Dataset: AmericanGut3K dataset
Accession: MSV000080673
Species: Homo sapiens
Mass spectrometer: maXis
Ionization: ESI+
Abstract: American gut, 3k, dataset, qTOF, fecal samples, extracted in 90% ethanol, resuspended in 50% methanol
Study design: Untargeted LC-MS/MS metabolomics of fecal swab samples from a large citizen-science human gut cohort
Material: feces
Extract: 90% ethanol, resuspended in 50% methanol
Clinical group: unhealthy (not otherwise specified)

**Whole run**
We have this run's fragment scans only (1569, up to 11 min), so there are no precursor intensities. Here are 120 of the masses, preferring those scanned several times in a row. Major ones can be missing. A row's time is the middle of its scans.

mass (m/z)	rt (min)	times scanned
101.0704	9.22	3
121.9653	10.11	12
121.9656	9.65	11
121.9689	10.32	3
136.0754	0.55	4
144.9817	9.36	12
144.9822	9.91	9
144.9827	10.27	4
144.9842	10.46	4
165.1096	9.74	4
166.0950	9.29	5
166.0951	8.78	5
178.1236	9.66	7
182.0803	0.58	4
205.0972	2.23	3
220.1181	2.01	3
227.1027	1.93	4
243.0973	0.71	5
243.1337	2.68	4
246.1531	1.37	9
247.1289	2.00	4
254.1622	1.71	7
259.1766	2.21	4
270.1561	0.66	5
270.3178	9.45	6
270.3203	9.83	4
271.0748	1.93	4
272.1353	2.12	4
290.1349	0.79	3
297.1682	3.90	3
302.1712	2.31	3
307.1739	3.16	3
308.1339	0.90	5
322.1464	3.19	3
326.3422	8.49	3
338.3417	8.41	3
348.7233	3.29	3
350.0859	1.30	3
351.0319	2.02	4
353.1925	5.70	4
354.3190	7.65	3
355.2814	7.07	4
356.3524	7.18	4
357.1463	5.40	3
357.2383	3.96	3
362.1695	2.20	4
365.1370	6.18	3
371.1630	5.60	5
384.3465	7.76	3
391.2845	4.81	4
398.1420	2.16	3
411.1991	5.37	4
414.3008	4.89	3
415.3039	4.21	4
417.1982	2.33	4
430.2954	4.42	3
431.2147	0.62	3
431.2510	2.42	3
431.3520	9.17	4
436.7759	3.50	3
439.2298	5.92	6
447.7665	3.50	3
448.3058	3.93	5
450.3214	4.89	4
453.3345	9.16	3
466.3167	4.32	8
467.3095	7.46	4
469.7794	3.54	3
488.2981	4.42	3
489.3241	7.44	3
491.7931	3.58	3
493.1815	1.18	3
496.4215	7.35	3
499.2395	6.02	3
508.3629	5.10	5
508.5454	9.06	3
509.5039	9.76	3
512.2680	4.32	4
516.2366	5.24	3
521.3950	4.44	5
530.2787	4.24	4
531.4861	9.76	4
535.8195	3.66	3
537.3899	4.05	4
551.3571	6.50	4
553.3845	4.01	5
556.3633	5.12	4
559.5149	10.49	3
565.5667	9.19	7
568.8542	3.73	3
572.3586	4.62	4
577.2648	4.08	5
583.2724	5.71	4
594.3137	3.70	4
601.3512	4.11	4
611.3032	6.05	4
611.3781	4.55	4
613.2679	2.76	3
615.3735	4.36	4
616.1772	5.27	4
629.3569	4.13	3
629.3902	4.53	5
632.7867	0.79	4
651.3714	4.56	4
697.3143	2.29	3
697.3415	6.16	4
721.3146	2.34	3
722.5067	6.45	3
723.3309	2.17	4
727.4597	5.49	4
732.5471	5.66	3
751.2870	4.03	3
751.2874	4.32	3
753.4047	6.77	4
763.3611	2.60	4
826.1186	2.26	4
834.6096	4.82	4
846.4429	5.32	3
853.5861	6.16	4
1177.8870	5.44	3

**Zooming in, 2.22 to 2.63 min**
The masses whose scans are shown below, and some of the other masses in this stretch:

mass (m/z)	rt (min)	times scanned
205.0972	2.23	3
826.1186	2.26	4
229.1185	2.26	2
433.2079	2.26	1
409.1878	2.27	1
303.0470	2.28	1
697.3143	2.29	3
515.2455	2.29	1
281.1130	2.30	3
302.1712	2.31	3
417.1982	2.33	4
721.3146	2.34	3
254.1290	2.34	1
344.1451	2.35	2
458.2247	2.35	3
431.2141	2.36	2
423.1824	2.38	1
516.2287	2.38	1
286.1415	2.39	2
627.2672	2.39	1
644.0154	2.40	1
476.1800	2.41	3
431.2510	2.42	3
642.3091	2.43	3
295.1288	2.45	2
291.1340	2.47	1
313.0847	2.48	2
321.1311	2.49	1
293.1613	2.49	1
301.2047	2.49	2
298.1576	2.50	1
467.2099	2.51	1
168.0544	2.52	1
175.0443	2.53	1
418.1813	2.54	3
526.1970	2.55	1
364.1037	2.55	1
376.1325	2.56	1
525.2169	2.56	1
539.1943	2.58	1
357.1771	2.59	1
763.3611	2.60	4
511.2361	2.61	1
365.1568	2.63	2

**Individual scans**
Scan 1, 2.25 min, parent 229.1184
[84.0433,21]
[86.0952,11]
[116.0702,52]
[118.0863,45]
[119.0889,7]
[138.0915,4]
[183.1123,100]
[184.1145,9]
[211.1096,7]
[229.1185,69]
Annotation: Tentatively Pyroglutamylvaline, CC(C)C(NC(=O)C1CCC(=O)N1)C(=O)O or a related isomer (C10H16N2O4, [M+H]+). Likely class: Carboxylic acids and derivatives. A better scan would help confirm this.
Assigned peaks: 84.0433 C4H6NO+; 116.0702 C5H10NO2+; 118.0863 C5H12NO2+; 138.0915 C8H12NO+ loss of C2H5NO3; 183.1123 C9H15N2O2+ loss of CH2O2; 229.1185 C10H17N2O4+ precursor

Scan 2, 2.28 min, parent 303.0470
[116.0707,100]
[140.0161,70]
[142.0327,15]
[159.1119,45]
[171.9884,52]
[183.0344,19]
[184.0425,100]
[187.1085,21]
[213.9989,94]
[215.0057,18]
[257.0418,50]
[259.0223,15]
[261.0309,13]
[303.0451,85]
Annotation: Best ion formula, uncertain: C11H15N2O4S2+.
Assigned peaks: 116.0707 C5H10NO2+; 140.0161 C6H6NOS+; 142.0327 C6H8NOS+; 171.9884 C6H6NOS2+; 183.0344 C8H9NO2S+•; 184.0425 C8H10NO2S+; 213.9989 C8H8NO2S2+ loss of C3H7NO2; 215.0057 C8H9NO2S2+•; 303.0451 C11H15N2O4S2+ precursor

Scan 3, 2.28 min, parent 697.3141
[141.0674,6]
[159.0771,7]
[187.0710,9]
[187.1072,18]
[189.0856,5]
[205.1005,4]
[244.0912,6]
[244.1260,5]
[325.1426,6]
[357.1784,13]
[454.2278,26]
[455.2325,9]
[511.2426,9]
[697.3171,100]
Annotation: Likely formula C29H44N8O12 ([M+H]+, ion C29H45N8O12+). A better scan would help confirm this.
Assigned peaks: 187.0710 C7H11N2O4+; 187.1072 C8H15N2O3+; 205.1005 C16H13+; 244.0912 C7H12N6O4+•; 325.1426 C20H21O4+; 357.1784 C16H21N8O2+; 697.3171 C29H45N8O12+ precursor

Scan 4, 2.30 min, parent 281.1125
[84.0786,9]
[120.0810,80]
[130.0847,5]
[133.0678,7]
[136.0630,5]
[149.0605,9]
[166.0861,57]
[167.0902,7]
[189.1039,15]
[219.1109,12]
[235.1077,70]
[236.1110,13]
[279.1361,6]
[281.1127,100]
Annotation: Likely Asp-Phe, NC(CC(=O)O)C(=O)NC(Cc1ccccc1)C(=O)O or a close isomer (C13H16N2O5, [M+H]+).
Assigned peaks: 120.0810 C8H10N+; 166.0861 C9H12NO2+; 235.1077 C12H15N2O3+ loss of CH2O2; 281.1127 C13H17N2O5+ precursor

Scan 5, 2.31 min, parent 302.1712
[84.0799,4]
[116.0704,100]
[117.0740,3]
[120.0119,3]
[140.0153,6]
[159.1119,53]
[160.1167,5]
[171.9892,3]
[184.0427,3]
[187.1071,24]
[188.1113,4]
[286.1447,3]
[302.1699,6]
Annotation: Likely formula C13H23N3O5 ([M+H]+, ion C13H24N3O5+). A better scan would help confirm this.
Assigned peaks: 84.0799 C5H10N+; 116.0704 C5H10NO2+; 159.1119 C7H15N2O2+; 187.1071 C8H15N2O3+; 302.1699 C13H24N3O5+ precursor
Candidates for C13H23N3O5 [M+H]+, with the chance of each: 0.16 CC(C)CC(NC(=O)CN)C(=O)N1CC(O)CC1C(=O)O; 0.03 CCC(C)C(NC(=O)CN)C(=O)N1CC(O)CC1C(=O)O (in silico); 0.81 something else

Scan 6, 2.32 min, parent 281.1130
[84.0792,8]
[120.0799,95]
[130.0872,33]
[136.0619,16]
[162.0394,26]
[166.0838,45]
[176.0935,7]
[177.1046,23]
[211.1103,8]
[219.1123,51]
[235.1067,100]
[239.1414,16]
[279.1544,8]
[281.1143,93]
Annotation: Mass differences fit CH2O2 to 235.1067. Low-mass fragments fit 136.0619 C5H6N5+. Possible markers: 136.0619 (protonated adenine).

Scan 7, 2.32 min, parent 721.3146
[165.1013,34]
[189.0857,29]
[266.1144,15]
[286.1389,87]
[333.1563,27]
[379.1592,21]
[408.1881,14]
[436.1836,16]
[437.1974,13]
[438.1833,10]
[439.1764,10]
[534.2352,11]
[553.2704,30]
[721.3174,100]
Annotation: Likely formula C31H44N8O12 ([M+H]+, ion C31H45N8O12+).
Assigned peaks: 165.1013 C9H13N2O+; 189.0857 C7H13N2O4+; 266.1144 C13H12N7+; 286.1389 C12H20N3O5+; 333.1563 C17H17N8+; 379.1592 C16H27O10+; 437.1974 C15H29N6O9+; 439.1764 C14H27N6O10+; 721.3174 C31H45N8O12+ precursor
Candidates for C31H44N8O12 [M+H]+, with the chance of each: 0.10 O=C(O)CNC(=O)C1CC(O)CN1C(=O)C1CCCN1C(=O)CNC(=O)C1CC(O)CN1C(=O)C1CCCN1C(=O)CNC(=O)C1CCC(=O)N1 (in silico); 0.90 something else

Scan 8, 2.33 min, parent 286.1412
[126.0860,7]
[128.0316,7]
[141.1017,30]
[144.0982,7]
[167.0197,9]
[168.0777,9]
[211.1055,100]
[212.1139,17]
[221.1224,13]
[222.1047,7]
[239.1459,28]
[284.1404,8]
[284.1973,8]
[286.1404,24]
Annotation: Low-mass fragments fit 141.1017 C7H13N2O+.

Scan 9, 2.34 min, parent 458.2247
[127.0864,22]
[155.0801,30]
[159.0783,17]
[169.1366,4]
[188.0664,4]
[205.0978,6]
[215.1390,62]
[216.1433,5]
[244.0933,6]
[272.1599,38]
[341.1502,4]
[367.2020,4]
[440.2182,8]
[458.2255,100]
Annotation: Best ion formula, uncertain: C19H32N5O8+. Likely class: Polypeptides.
Assigned peaks: 127.0864 C6H11N2O+; 155.0801 C5H9N5O+•; 159.0783 C9H9N3+•; 188.0664 C6H10N3O4+; 215.1390 C10H19N2O3+; 272.1599 C12H22N3O4+; 458.2255 C19H32N5O8+ precursor

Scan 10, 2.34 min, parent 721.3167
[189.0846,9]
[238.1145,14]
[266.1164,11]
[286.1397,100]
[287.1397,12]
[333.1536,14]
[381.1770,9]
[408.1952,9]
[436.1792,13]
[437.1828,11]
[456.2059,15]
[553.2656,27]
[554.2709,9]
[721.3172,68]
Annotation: Likely formula C31H44N8O12 ([M+H]+, ion C31H45N8O12+).
Assigned peaks: 238.1145 C6H16N5O5+; 266.1164 C17H16NO2+; 333.1536 C15H25O8+; 437.1828 C11H29N6O12+; 456.2059 C18H34NO12+; 721.3172 C31H45N8O12+ precursor
Candidates for C31H44N8O12 [M+H]+, with the chance of each: 0.10 O=C(O)CNC(=O)C1CC(O)CN1C(=O)C1CCCN1C(=O)CNC(=O)C1CC(O)CN1C(=O)C1CCCN1C(=O)CNC(=O)C1CCC(=O)N1 (in silico); 0.90 something else

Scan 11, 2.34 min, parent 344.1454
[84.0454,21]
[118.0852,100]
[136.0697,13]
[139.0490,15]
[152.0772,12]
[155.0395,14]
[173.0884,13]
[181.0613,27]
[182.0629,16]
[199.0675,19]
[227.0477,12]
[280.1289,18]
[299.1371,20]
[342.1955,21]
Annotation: Best ion formula, uncertain: C14H22N3O7+.
Assigned peaks: 118.0852 C5H12NO2+; 139.0490 C6H7N2O2+; 181.0613 C8H9N2O3+; 280.1289 C13H18N3O4+ loss of CH2O2 + H2O

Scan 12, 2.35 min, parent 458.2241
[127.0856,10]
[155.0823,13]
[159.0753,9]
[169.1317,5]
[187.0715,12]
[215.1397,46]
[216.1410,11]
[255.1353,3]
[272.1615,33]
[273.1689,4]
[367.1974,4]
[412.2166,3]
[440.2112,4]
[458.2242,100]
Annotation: Best ion formula, uncertain: C19H32N5O8+.

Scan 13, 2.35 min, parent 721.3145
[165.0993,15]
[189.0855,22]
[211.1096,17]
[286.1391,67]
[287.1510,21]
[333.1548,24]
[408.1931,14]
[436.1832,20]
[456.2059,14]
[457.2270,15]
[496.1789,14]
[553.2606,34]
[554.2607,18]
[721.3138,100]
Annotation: Likely formula C31H44N8O12 ([M+H]+, ion C31H45N8O12+). A better scan would help confirm this.
Assigned peaks: 211.1096 C13H13N3+•; 286.1391 C12H20N3O5+; 287.1510 C17H21NO3+•; 333.1548 C16H21N4O4+; 408.1931 C11H30N5O11+; 456.2059 C18H34NO12+; 553.2606 C24H37N6O9+; 554.2607 C28H36N5O7+; 721.3138 C31H45N8O12+ precursor

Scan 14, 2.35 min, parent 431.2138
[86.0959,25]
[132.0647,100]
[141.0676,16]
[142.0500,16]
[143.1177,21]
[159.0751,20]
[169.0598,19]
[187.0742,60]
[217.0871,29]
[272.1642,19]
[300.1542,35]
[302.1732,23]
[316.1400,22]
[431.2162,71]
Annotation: Low-mass fragments fit 143.1177 C7H15N2O+, 142.0500 C6H8NO3+, 86.0959 C5H12N+. Possible markers: 86.0959 (leucine or isoleucine immonium).

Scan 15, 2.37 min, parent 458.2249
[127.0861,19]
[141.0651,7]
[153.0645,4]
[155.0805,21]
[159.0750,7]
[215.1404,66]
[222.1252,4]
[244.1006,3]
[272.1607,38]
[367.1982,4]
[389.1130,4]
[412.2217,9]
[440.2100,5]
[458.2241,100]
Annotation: Best ion formula, uncertain: C19H32N5O8+. A better scan would help confirm this.
Assigned peaks: 127.0861 C6H11N2O+; 141.0651 C6H9N2O2+; 155.0805 C7H11N2O2+; 215.1404 C13H17N3+•; 272.1607 C12H22N3O4+; 458.2241 C19H32N5O8+ precursor

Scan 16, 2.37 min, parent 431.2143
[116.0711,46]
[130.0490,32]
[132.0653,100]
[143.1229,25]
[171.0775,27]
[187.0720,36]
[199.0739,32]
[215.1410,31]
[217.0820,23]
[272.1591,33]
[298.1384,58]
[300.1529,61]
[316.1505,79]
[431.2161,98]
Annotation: Low-mass fragments fit 132.0653 C5H10NO3+.

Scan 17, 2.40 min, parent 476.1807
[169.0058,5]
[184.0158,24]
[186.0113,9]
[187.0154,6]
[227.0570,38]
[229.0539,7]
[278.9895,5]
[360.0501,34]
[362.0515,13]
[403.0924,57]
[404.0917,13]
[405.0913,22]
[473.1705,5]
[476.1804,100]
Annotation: Best ion formula, uncertain: C20H31ClN3O8+. A better scan would help confirm this.
Assigned peaks: 184.0158 C8H7ClNO2+; 187.0154 C8H8ClO3+; 227.0570 C10H12ClN2O2+; 278.9895 C9H8ClO8+; 362.0515 C13H15ClN2O8+•; 405.0913 C15H20ClN3O8+•; 476.1804 C20H31ClN3O8+ precursor
Candidates for C20H30ClN3O8 [M+H]+, with the chance of each: 0.27 Metoclopramide N4-glucuronide, CCN(CC)CCNC(=O)c1cc(Cl)c(NC2OC(C(=O)O)C(O)C(O)C2O)cc1OC; 0.73 something else

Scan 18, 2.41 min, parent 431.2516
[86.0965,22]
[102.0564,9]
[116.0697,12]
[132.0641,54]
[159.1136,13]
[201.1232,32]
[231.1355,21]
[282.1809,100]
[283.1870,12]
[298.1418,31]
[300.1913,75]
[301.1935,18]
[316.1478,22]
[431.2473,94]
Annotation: Likely formula C19H34N4O7 ([M+H]+, ion C19H35N4O7+).
Assigned peaks: 86.0965 C5H12N+; 116.0697 C5H10NO2+; 201.1232 C9H17N2O3+; 231.1355 C13H17N3O+•; 282.1809 C14H24N3O3+; 298.1418 C16H18N4O2+•; 300.1913 C14H26N3O4+; 431.2473 C19H35N4O7+ precursor

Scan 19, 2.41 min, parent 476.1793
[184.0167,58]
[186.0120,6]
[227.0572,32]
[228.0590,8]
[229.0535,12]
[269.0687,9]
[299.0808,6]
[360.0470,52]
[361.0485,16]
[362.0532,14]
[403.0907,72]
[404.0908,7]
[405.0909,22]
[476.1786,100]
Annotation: Best ion formula, uncertain: C20H31ClN3O8+.

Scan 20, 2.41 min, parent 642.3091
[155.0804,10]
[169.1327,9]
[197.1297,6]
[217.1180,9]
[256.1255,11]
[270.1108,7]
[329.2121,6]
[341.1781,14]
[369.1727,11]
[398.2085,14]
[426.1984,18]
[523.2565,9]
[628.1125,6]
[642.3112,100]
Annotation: Likely formula C27H43N7O11 ([M+H]+, ion C27H44N7O11+). A better scan would help confirm this.
Assigned peaks: 155.0804 C7H11N2O2+; 169.1327 C9H17N2O+; 217.1180 C9H17N2O4+; 256.1255 C6H18N5O6+; 270.1108 C14H14N4O2+•; 341.1781 C10H25N6O7+; 369.1727 C11H25N6O8+; 426.1984 C18H28N5O7+; 642.3112 C27H44N7O11+ precursor

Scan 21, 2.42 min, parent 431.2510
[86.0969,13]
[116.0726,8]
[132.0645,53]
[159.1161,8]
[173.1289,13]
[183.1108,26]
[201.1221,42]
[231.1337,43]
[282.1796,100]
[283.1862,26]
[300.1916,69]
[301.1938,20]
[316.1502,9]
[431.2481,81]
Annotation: Likely formula C19H34N4O7 ([M+H]+, ion C19H35N4O7+).
Assigned peaks: 86.0969 C5H12N+; 132.0645 C5H10NO3+; 159.1161 C12H15+; 173.1289 C8H17N2O2+; 201.1221 C9H17N2O3+; 231.1337 C10H19N2O4+; 283.1862 C11H27N2O6+; 300.1916 C14H26N3O4+; 316.1502 C13H22N3O6+; 431.2481 C19H35N4O7+ precursor

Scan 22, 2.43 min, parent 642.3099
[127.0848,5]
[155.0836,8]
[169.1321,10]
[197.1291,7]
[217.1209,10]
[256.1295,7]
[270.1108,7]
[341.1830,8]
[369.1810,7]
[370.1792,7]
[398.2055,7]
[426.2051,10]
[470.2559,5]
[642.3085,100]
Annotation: Likely formula C27H43N7O11 ([M+H]+, ion C27H44N7O11+). A better scan would help confirm this.
Assigned peaks: 270.1108 C14H14N4O2+•; 369.1810 C21H25N2O4+; 470.2559 C16H36N7O9+; 642.3085 C27H44N7O11+ precursor

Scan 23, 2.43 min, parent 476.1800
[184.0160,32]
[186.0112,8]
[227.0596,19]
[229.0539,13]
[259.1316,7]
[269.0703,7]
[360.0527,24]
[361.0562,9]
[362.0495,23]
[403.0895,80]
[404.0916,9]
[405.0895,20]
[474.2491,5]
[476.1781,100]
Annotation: Likely formula C20H30ClN3O8 ([M+H]+, ion C20H31ClN3O8+).
Assigned peaks: 184.0160 C8H7ClNO2+; 259.1316 C16H19O3+; 362.0495 C13H15ClN2O8+•; 403.0895 C16H20ClN2O8+ loss of C4H11N; 476.1781 C20H31ClN3O8+ precursor
Candidates for C20H30ClN3O8 [M+H]+, with the chance of each: 0.43 Metoclopramide N4-glucuronide, CCN(CC)CCNC(=O)c1cc(Cl)c(NC2OC(C(=O)O)C(O)C(O)C2O)cc1OC; 0.04 CCN(CC)CCNC(=O)c1cc(Cl)c(NOC2OC(C(=O)O)C(O)CC2O)cc1OC (in silico); 0.53 something else

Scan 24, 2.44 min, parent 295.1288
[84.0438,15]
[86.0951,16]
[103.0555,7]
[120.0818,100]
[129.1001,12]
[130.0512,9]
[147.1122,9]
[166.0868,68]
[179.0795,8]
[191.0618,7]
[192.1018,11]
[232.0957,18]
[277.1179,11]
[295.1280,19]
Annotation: The ion is C14H19N2O5+.

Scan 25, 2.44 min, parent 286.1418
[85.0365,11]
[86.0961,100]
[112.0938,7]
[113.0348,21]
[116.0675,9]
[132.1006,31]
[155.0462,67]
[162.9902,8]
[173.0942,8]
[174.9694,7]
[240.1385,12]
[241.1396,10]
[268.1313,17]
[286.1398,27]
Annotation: Best ion formula, uncertain: C15H21NNaO3+. Another ion of the same compound would help confirm this.
Assigned peaks: 86.0961 C5H12N+; 155.0462 C9H8NaO+; 173.0942 C10H14NaO+; 286.1398 C15H21NNaO3+ precursor

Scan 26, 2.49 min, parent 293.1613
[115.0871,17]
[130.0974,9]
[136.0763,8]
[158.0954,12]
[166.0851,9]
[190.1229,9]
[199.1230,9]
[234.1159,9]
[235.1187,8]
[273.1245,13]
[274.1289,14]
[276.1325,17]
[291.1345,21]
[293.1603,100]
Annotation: Low-mass fragments fit 130.0974 C5H12N3O+.

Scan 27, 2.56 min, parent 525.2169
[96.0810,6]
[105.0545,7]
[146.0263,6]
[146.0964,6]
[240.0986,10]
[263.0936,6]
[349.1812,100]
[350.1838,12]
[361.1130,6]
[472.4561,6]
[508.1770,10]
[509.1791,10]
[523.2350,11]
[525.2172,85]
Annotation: Best ion formula, uncertain: C20H38NaO14+. A better scan would help confirm this.

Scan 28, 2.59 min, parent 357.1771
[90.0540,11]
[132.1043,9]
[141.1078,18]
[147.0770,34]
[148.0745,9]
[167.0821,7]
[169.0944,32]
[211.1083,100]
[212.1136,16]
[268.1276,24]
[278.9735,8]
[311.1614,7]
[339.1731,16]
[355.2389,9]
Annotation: Best ion formula, uncertain: C15H25N4O6+. A better scan would help confirm this.

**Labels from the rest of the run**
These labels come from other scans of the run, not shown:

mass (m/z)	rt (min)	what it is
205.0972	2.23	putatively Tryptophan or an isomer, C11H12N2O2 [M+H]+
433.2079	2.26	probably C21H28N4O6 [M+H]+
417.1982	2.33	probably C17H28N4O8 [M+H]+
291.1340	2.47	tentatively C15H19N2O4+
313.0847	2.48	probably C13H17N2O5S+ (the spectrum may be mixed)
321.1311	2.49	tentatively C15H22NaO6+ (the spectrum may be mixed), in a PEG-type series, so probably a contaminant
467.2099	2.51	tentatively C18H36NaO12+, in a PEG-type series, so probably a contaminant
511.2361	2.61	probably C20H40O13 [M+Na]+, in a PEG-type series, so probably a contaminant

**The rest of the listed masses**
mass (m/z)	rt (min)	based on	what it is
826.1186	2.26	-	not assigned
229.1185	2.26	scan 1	tentatively Pyroglutamylvaline or an isomer, C10H16N2O4 [M+H]+
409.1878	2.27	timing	probably [2M+H]+ of the molecule that gives 205.0972 (putatively Tryptophan or an isomer)
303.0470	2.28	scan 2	tentatively C11H15N2O4S2+
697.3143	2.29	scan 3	probably C29H44N8O12 [M+H]+
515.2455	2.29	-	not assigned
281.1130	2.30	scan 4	likely Asp-Phe or an isomer, C13H16N2O5 [M+H]+
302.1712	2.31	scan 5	probably C13H23N3O5 [M+H]+
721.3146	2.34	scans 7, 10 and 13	probably C31H44N8O12 [M+H]+
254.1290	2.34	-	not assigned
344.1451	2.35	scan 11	tentatively C14H22N3O7+
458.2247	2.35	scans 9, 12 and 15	tentatively C19H32N5O8+
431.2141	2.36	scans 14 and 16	not assigned
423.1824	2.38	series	likely a PEG-type polymer or detergent, in a series with steps of C2H4O
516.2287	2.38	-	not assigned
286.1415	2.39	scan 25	tentatively C15H21NNaO3+
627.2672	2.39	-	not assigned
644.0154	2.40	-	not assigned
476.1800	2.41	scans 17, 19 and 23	probably C20H30ClN3O8 [M+H]+
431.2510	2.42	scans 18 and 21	probably C19H34N4O7 [M+H]+
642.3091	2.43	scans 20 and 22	probably C27H43N7O11 [M+H]+
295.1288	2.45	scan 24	probably C14H19N2O5+
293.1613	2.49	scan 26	not assigned
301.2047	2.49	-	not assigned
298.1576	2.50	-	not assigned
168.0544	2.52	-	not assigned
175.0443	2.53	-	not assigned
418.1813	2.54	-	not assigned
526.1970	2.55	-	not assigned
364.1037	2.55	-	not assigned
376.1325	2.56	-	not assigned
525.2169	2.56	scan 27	tentatively C20H38NaO14+
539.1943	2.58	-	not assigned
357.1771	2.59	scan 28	tentatively C15H25N4O6+
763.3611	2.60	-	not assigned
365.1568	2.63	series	likely a PEG-type polymer or detergent, in a series with steps of C2H4O

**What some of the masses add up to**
- At 2.23 min, 2 masses probably come from one molecule, putatively Tryptophan or an isomer (C11H12N2O2): 205.0972 [M+H]+ and 409.1878 [2M+H]+.